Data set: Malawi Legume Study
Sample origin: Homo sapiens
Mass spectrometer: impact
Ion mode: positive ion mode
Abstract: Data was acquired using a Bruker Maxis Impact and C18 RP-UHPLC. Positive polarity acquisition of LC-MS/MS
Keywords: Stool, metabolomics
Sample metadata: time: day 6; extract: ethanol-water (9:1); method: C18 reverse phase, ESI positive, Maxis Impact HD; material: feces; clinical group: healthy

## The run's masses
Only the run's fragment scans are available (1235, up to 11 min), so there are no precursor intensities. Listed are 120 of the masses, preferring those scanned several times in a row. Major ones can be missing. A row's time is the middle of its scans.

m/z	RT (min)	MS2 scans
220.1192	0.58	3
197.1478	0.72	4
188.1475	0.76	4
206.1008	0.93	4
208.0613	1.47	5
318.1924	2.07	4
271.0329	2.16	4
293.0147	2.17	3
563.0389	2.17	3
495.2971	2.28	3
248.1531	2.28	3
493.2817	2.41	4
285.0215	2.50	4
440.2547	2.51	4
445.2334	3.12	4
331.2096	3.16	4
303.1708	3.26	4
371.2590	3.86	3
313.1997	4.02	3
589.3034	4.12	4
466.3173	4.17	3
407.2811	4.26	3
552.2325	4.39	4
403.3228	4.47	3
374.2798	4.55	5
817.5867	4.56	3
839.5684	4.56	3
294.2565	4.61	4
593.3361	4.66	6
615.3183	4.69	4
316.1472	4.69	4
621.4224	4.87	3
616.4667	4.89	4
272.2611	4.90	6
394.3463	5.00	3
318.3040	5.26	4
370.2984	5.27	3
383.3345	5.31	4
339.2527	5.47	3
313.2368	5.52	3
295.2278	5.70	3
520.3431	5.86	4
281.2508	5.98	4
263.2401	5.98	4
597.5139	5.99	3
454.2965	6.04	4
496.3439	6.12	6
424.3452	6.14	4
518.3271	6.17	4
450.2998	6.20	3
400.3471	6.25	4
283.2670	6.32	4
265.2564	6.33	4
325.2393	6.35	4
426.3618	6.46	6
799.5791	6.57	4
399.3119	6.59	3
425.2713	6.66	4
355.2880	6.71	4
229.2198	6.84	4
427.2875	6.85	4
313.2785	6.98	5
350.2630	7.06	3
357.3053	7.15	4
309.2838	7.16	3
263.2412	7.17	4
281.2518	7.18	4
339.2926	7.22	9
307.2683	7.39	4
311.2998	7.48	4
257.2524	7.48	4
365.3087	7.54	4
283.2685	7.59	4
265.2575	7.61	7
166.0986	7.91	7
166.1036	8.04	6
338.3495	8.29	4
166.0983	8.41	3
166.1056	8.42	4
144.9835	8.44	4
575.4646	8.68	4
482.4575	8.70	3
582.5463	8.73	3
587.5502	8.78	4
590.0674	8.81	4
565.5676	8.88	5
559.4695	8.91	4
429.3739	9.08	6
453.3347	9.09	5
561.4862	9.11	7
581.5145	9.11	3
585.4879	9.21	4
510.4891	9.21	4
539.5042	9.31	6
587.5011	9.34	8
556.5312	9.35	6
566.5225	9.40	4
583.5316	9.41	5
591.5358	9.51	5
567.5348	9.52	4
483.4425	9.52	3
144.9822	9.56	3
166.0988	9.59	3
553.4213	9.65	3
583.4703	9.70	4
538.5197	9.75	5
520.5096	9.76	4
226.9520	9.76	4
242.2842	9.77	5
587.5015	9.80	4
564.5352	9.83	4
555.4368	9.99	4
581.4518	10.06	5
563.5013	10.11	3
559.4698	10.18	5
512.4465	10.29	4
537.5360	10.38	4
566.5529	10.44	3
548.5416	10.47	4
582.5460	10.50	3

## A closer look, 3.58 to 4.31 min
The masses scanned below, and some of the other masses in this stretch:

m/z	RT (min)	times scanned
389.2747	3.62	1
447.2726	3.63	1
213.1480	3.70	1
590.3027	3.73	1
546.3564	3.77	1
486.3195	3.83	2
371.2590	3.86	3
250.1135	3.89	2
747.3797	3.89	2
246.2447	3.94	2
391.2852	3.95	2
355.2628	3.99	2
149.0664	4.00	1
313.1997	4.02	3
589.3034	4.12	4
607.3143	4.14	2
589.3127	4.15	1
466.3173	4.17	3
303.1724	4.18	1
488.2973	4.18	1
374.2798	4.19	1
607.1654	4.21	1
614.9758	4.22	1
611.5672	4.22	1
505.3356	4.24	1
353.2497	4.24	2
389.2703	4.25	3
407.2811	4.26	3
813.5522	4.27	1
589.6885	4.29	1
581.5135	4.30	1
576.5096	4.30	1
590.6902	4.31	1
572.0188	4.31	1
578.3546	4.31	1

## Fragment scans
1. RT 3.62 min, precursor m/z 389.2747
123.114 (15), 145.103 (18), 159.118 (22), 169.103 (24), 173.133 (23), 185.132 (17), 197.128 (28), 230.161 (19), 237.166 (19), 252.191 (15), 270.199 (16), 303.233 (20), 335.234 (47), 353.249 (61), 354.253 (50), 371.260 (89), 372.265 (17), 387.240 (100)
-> Fragments with one fitting formula: 173.133 C13H17+, 159.118 C12H15+. No formula scored well. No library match.

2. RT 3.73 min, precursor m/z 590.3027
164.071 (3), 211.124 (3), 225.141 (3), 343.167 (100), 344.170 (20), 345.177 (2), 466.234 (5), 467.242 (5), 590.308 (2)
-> Tentative composition C33H41N4O6+. The selected precursor is its M+1 isotope peak. (p = 0.72)

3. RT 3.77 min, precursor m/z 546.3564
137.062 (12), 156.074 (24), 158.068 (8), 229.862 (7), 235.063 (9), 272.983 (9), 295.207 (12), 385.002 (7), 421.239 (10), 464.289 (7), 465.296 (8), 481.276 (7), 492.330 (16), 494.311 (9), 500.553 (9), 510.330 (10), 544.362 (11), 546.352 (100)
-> The ion is C30H48N3O6+. A better scan would help confirm this.

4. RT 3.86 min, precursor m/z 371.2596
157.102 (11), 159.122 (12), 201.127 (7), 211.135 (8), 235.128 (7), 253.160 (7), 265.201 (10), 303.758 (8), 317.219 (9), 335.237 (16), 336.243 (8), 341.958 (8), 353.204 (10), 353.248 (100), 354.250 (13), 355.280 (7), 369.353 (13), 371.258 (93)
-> The ion is C24H35O3+. (p = 0.92).
Assigned peaks: m/z 157.102 C12H13+ | m/z 201.127 C14H17O+ (loss of C10H18O2) | m/z 253.160 C18H21O+ (loss of C6H14O2) | m/z 335.237 C24H31O+ (loss of 2 H2O) | m/z 353.248 C24H33O2+ (loss of H2O) | m/z 371.258 C24H35O3+ precursor

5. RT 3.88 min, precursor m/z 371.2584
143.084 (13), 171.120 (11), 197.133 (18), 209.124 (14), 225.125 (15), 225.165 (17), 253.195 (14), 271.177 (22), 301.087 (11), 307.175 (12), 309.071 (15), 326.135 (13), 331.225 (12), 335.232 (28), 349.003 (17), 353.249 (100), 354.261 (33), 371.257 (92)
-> The ion is C24H35O3+.

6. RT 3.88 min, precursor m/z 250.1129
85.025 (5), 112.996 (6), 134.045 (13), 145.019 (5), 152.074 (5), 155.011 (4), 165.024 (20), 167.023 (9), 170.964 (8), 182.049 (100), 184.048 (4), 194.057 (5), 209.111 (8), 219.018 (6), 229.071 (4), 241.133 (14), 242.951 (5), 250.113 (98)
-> Tentative composition C11H16N5S+. (p = 0.66).
Assigned peaks: m/z 165.024 C6H5N4S+ (loss of C5H11N) | m/z 182.049 C6H8N5S+ (loss of C5H8) | m/z 250.113 C11H16N5S+ precursor
Chance of each structure for C11H15N5S [M+H]+: N-(3-methylbut-2-enyl)-2-methylsulfanyl-7H-purin-6-amine, CSc1nc(NCC=C(C)C)c2[nH]cnc2n1, p=13% | something else, p=87%

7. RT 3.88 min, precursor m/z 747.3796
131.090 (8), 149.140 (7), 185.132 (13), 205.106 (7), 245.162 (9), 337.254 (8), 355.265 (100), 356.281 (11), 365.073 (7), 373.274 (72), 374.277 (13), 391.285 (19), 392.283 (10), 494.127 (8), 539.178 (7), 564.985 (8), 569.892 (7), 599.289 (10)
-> Tentative composition C36H59O16+. (p = 0.80). Class: Steroids and steroid derivatives.
Assigned peaks: m/z 185.132 C14H17+ | m/z 205.106 C9H17O5+ | m/z 337.254 C24H33O+ | m/z 355.265 C24H35O2+ | m/z 365.073 C13H17O12+ | m/z 373.274 C24H37O3+ | m/z 391.285 C24H39O4+

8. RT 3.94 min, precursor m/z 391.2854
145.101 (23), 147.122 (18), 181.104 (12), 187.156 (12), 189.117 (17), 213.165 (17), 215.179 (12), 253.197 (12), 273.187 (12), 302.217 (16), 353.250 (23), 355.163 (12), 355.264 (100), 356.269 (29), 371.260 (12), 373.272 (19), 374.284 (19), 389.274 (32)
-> The ion is C24H39O4+. (p = 0.98). Class: Steroids and steroid derivatives.
Assigned peaks: m/z 145.101 C11H13+ | m/z 213.165 C16H21+ (loss of C8H18O4) | m/z 215.179 C16H23+ (loss of C8H16O4) | m/z 273.187 C18H25O2+ (loss of C6H14O2) | m/z 355.264 C24H35O2+ (loss of 2 H2O) | m/z 373.272 C24H37O3+ (loss of H2O)

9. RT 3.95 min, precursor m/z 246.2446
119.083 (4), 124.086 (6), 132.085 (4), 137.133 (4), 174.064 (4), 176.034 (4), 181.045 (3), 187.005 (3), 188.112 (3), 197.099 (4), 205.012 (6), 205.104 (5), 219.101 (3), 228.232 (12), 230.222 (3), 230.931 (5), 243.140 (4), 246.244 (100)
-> Tentative composition C14H32NO2+. A better scan would help confirm this.

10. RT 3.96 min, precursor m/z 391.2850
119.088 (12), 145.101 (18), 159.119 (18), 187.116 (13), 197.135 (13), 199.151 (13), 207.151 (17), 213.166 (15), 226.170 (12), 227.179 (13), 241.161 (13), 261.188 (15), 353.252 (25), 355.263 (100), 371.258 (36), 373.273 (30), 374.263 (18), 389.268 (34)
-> The ion is C24H39O4+.

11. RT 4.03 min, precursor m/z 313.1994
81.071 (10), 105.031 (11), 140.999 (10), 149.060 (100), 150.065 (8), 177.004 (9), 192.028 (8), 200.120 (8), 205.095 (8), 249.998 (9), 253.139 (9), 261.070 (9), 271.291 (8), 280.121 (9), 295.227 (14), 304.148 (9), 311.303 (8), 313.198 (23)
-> Tentative composition C17H29O5+. A better scan would help confirm this. (p = 0.82).
Assigned peaks: m/z 81.071 C6H9+ | m/z 149.060 C9H9O2+ | m/z 313.198 C17H29O5+ precursor
Chance of each structure for C17H28O5 [M+H]+: Arteether, CCOC1OC2OC3(C)CCC4C(C)CCC(C1C)C24OO3, p=18% | 7-O-methylkoninginin D, CCCCCCC(O)C1CC(OC)C2=C(O1)C(O)CCC2=O, p=3% | something else, p=79%

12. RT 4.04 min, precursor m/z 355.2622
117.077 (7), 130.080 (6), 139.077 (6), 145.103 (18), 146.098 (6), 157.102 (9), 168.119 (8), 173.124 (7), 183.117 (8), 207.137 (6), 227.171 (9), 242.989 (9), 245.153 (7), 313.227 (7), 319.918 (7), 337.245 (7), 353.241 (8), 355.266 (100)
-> The ion is C24H35O2+. A better scan would help confirm this.

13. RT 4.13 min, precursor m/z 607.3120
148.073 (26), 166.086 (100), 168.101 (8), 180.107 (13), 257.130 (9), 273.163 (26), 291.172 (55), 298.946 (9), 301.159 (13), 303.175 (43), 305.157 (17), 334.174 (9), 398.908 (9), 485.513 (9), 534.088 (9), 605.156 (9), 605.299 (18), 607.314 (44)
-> Tentative composition C33H43N4O7+. A better scan would help confirm this. (p = 0.77).
Assigned peaks: m/z 166.086 C9H12NO2+ | m/z 257.130 C15H17N2O2+ | m/z 273.163 C21H21+ | m/z 291.172 C16H23N2O3+ | m/z 301.159 C22H21O+ | m/z 303.175 C22H23O+ | m/z 607.314 C33H43N4O7+ precursor

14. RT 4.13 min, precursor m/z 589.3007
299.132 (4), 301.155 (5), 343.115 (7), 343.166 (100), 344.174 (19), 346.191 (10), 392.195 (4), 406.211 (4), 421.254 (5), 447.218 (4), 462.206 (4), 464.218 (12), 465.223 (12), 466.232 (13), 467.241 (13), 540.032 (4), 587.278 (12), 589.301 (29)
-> [M+H]+ of C33H40N4O6; best candidate, uncertain: C=CC1=C(C)C(CC2=NC(=Cc3[nH]c(CC4NC(=O)C(C)=C4CC)c(C)c3CCC(=O)O)C(CCC(=O)O)=C2C)NC1=O. A better scan would help confirm this. (p = 0.59).
Assigned peaks: m/z 301.155 C17H21N2O3+ | m/z 343.166 C19H23N2O4+ | m/z 346.191 C22H24N3O+ | m/z 406.211 C24H28N3O3+ (loss of C9H13NO3) | m/z 421.254 C31H33O+ (loss of C2H8N4O5) | m/z 447.218 C28H31O5+ (loss of C5H10N4O) | m/z 464.218 C26H30N3O5+ (loss of C7H11NO) | m/z 466.232 C26H32N3O5+ (loss of C7H9NO) | m/z 589.301 C33H41N4O6+ precursor
Chance of each structure for C33H40N4O6 [M+H]+: C=CC1=C(C)C(CC2=NC(=Cc3[nH]c(CC4NC(=O)C(C)=C4CC)c(C)c3CCC(=O)O)C(CCC(=O)O)=C2C)NC1=O, p=59% | something else, p=41%

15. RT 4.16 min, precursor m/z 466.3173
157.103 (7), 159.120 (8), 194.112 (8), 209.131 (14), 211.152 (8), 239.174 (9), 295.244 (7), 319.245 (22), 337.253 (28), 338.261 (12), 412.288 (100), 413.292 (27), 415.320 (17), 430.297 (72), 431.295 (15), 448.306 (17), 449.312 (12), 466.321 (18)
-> Tentative: glycocholic acid (C26H43NO6, [M+H]+), CC(CCC(O)=NCC(=O)O)C1CCC2C3C(O)CC4CC(O)CCC4(C)C3CC(O)C12C, or a close isomer.
Assigned peaks: m/z 209.131 C16H17+ | m/z 337.253 C24H33O+ | m/z 412.288 C26H38NO3+ (loss of 3 H2O) | m/z 430.297 C26H40NO4+ (loss of 2 H2O) | m/z 448.306 C26H42NO5+ (loss of H2O) | m/z 466.321 C26H44NO6+ precursor

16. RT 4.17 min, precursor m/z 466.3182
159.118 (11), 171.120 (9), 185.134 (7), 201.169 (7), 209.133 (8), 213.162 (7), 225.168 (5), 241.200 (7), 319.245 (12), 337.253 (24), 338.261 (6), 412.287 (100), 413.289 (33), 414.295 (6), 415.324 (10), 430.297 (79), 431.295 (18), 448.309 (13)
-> [M+H]+ of C26H43NO6. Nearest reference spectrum glycocholic acid, CC(CCC(O)=NCC(=O)O)C1CCC2C3C(O)CC4CC(O)CCC4(C)C3CC(O)C12C; the fit is partial, so an isomer is as likely.
Assigned peaks: m/z 159.118 C12H15+ | m/z 185.134 C14H17+ | m/z 209.133 C16H17+ | m/z 213.162 C16H21+ | m/z 319.245 C24H31+ | m/z 337.253 C24H33O+ | m/z 412.287 C26H38NO3+ (loss of 3 H2O) | m/z 430.297 C26H40NO4+ (loss of 2 H2O) | m/z 448.309 C26H42NO5+ (loss of H2O)

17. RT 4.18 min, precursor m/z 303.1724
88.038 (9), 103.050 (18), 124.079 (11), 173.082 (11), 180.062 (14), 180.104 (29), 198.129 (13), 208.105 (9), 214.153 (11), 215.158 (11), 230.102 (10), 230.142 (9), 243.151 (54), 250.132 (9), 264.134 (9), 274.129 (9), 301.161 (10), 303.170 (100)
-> The ion is C17H23N2O3+. A better scan would help confirm this.

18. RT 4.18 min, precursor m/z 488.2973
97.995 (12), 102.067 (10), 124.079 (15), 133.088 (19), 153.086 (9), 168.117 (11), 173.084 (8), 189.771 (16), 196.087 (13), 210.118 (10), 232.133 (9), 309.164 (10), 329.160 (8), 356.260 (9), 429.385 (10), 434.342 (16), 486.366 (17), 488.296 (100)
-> Appears at about the same time as scan 15, and together they fit one molecule, C26H43NO6, as [M+H]+ there and [M+Na]+ here. So this ion is probably C26H43NNaO6+.

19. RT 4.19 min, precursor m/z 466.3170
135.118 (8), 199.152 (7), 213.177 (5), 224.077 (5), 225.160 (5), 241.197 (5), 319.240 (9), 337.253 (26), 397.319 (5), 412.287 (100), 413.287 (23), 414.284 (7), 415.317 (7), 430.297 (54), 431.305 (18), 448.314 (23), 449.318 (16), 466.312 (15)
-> [M+H]+ of C26H43NO6; best candidate, uncertain: glycocholic acid, CC(CCC(=O)NCC(=O)O)C1CCC2C3C(O)CC4CC(O)CCC4(C)C3CC(O)C12C. (p = 0.66). Class: Steroids and steroid derivatives.
Assigned peaks: m/z 241.197 C18H25+ | m/z 319.240 C24H31+ | m/z 337.253 C24H33O+ | m/z 412.287 C26H38NO3+ (loss of 3 H2O) | m/z 414.284 C22H40NO6+ (loss of C4H4) | m/z 430.297 C26H40NO4+ (loss of 2 H2O) | m/z 466.312 C26H44NO6+ precursor
Chance of each structure for C26H43NO6 [M+H]+: glycocholic acid, CC(CCC(=O)NCC(=O)O)C1CCC2C3C(O)CC4CC(O)CCC4(C)C3CC(O)C12C, p=66% | CC(CCC(=O)NCC(=O)O)C1CCC2C3(O)CCC4CC(O)CCC4(C)C3CC(O)C12C, p=4% | something else, p=30%

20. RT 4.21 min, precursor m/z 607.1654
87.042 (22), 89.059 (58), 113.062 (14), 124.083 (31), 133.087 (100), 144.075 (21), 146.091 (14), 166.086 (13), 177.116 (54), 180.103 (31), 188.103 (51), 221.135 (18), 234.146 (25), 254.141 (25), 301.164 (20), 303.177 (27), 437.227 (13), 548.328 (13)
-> Fragments with one fitting formula: 146.091 C5H12N3O2+, 89.059 C4H9O2+. Often a marker: 89.059 (polyethylene glycol unit); isomers are possible. No formula scored well. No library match.

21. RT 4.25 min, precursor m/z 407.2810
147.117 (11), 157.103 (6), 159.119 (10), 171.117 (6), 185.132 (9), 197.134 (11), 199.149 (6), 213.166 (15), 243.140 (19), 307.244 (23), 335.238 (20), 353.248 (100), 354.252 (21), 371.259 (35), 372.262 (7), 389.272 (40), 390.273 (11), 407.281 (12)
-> [M+H]+ of C24H38O5; best candidate, uncertain: 3-alpha-7-beta-12-keto, CC(CCC(=O)O)C1CCC2C3C(O)CC4CC(O)CCC4(C)C3CC(=O)C12C. (p = 0.57). Class: Steroids and steroid derivatives.
Assigned peaks: m/z 147.117 C11H15+ | m/z 171.117 C13H15+ | m/z 185.132 C14H17+ | m/z 197.134 C15H17+ | m/z 199.149 C15H19+ | m/z 307.244 C23H31+ | m/z 335.238 C24H31O+ | m/z 353.248 C24H33O2+ (loss of 3 H2O) | m/z 371.259 C24H35O3+ (loss of 2 H2O) | m/z 407.281 C24H39O5+ precursor
Chance of each structure for C24H38O5 [M+H]+: 3-alpha-7-beta-12-keto, CC(CCC(=O)O)C1CCC2C3C(O)CC4CC(O)CCC4(C)C3CC(=O)C12C, p=57% | 3alpha,12beta-Dihydroxy-11-oxo-5beta-cholan-24-oic Acid, CC(CCC(=O)O)C1CCC2C3CCC4CC(O)CCC4(C)C3C(=O)C(O)C12C, p=5% | CC(CCC(=O)O)C1CC(=O)C2C3CCC4CC(O)CCC4(C)C3CC(O)C12C, p=4% | something else, p=34%

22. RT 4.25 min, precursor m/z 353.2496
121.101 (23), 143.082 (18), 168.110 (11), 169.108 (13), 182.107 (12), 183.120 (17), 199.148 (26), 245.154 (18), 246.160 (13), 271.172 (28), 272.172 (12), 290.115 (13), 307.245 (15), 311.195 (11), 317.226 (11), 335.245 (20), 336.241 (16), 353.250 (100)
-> The ion is C24H33O2+. A better scan would help confirm this.

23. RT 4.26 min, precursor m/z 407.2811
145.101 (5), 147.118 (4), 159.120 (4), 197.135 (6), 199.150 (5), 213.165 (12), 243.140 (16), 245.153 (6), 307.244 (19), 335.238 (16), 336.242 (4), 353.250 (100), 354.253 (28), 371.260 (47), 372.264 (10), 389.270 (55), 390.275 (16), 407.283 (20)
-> Formula C24H38O5, ion [M+H]+. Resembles 3-alpha-7-beta-12-keto (CC(CCC(=O)O)C1CCC2C3C(O)CC4CC(O)CCC4(C)C3CC(=O)C12C) but not peak for peak; possibly an isomer.
Assigned peaks: m/z 145.101 C11H13+ | m/z 147.118 C11H15+ | m/z 213.165 C16H21+ (loss of C8H18O5) | m/z 245.153 C16H21O2+ (loss of C8H18O3) | m/z 307.244 C23H31+ | m/z 335.238 C24H31O+ | m/z 353.250 C24H33O2+ (loss of 3 H2O) | m/z 371.260 C24H35O3+ (loss of 2 H2O) | m/z 389.270 C24H37O4+ (loss of H2O) | m/z 407.283 C24H39O5+ precursor

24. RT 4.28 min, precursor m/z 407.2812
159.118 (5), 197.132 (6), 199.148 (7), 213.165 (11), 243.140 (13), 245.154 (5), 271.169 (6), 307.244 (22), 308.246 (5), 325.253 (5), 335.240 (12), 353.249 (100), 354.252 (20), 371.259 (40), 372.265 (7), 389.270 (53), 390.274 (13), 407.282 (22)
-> Formula C24H38O5, ion [M+H]+. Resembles 3-alpha-7-beta-12-keto (CC(CCC(=O)O)C1CCC2C3C(O)CC4CC(O)CCC4(C)C3CC(=O)C12C) but not peak for peak; possibly an isomer.
Assigned peaks: m/z 159.118 C12H15+ | m/z 197.132 C15H17+ | m/z 199.148 C15H19+ | m/z 213.165 C16H21+ (loss of C8H18O5) | m/z 245.154 C16H21O2+ (loss of C8H18O3) | m/z 307.244 C23H31+ | m/z 325.253 C23H33O+ | m/z 353.249 C24H33O2+ (loss of 3 H2O) | m/z 371.259 C24H35O3+ (loss of 2 H2O) | m/z 389.270 C24H37O4+ (loss of H2O) | m/z 407.282 C24H39O5+ precursor

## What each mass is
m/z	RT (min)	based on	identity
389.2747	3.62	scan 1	no label
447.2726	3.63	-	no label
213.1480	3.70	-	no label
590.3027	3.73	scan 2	perhaps an isotope peak of C33H41N4O6+
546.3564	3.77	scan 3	probably C30H48N3O6+
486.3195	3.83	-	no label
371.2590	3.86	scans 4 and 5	C24H35O3+
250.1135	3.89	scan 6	tentatively C11H16N5S+
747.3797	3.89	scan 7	tentatively C36H59O16+
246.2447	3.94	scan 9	tentatively C14H32NO2+
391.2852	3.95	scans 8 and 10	C24H39O4+
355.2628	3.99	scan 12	probably C24H35O2+
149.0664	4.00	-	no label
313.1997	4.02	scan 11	tentatively C17H29O5+
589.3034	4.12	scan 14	tentatively C=CC1=C(C)C(CC2=NC(=Cc3[nH]c(CC4NC(=O)C(C)=C4CC)c(C)c3CCC(=O)O)C(CCC(=O)O)=C2C)NC1=O, C33H40N4O6 [M+H]+
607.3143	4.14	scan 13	tentatively C33H43N4O7+
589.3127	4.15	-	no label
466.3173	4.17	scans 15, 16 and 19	tentatively glycocholic acid or an isomer, C26H43NO6 [M+H]+
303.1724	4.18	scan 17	probably C17H23N2O3+
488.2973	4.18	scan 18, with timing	probably [M+Na]+ of the molecule that gives 466.3173 (tentatively glycocholic acid or an isomer)
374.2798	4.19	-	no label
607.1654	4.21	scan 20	no label
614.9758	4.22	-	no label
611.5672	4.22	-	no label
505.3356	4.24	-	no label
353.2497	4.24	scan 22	probably C24H33O2+
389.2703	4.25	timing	probably [M+H-H2O]+ of the molecule that gives 407.2811 (tentatively 3-alpha-7-beta-12-keto)
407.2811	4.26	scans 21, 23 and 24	tentatively 3-alpha-7-beta-12-keto, C24H38O5 [M+H]+
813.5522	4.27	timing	probably [2M+H]+ of the molecule that gives 407.2811 (tentatively 3-alpha-7-beta-12-keto)
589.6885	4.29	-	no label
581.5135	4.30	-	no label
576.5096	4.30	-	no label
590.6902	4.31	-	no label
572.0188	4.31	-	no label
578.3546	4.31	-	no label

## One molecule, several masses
- At 4.17 min, 2 masses probably come from one molecule, tentatively glycocholic acid or an isomer (C26H43NO6): 466.3173 [M+H]+ and 488.2973 [M+Na]+.
- At 4.26 min, 3 masses probably come from one molecule, tentatively 3-alpha-7-beta-12-keto (C24H38O5): 407.2811 [M+H]+, 389.2703 [M+H-H2O]+ and 813.5522 [2M+H]+.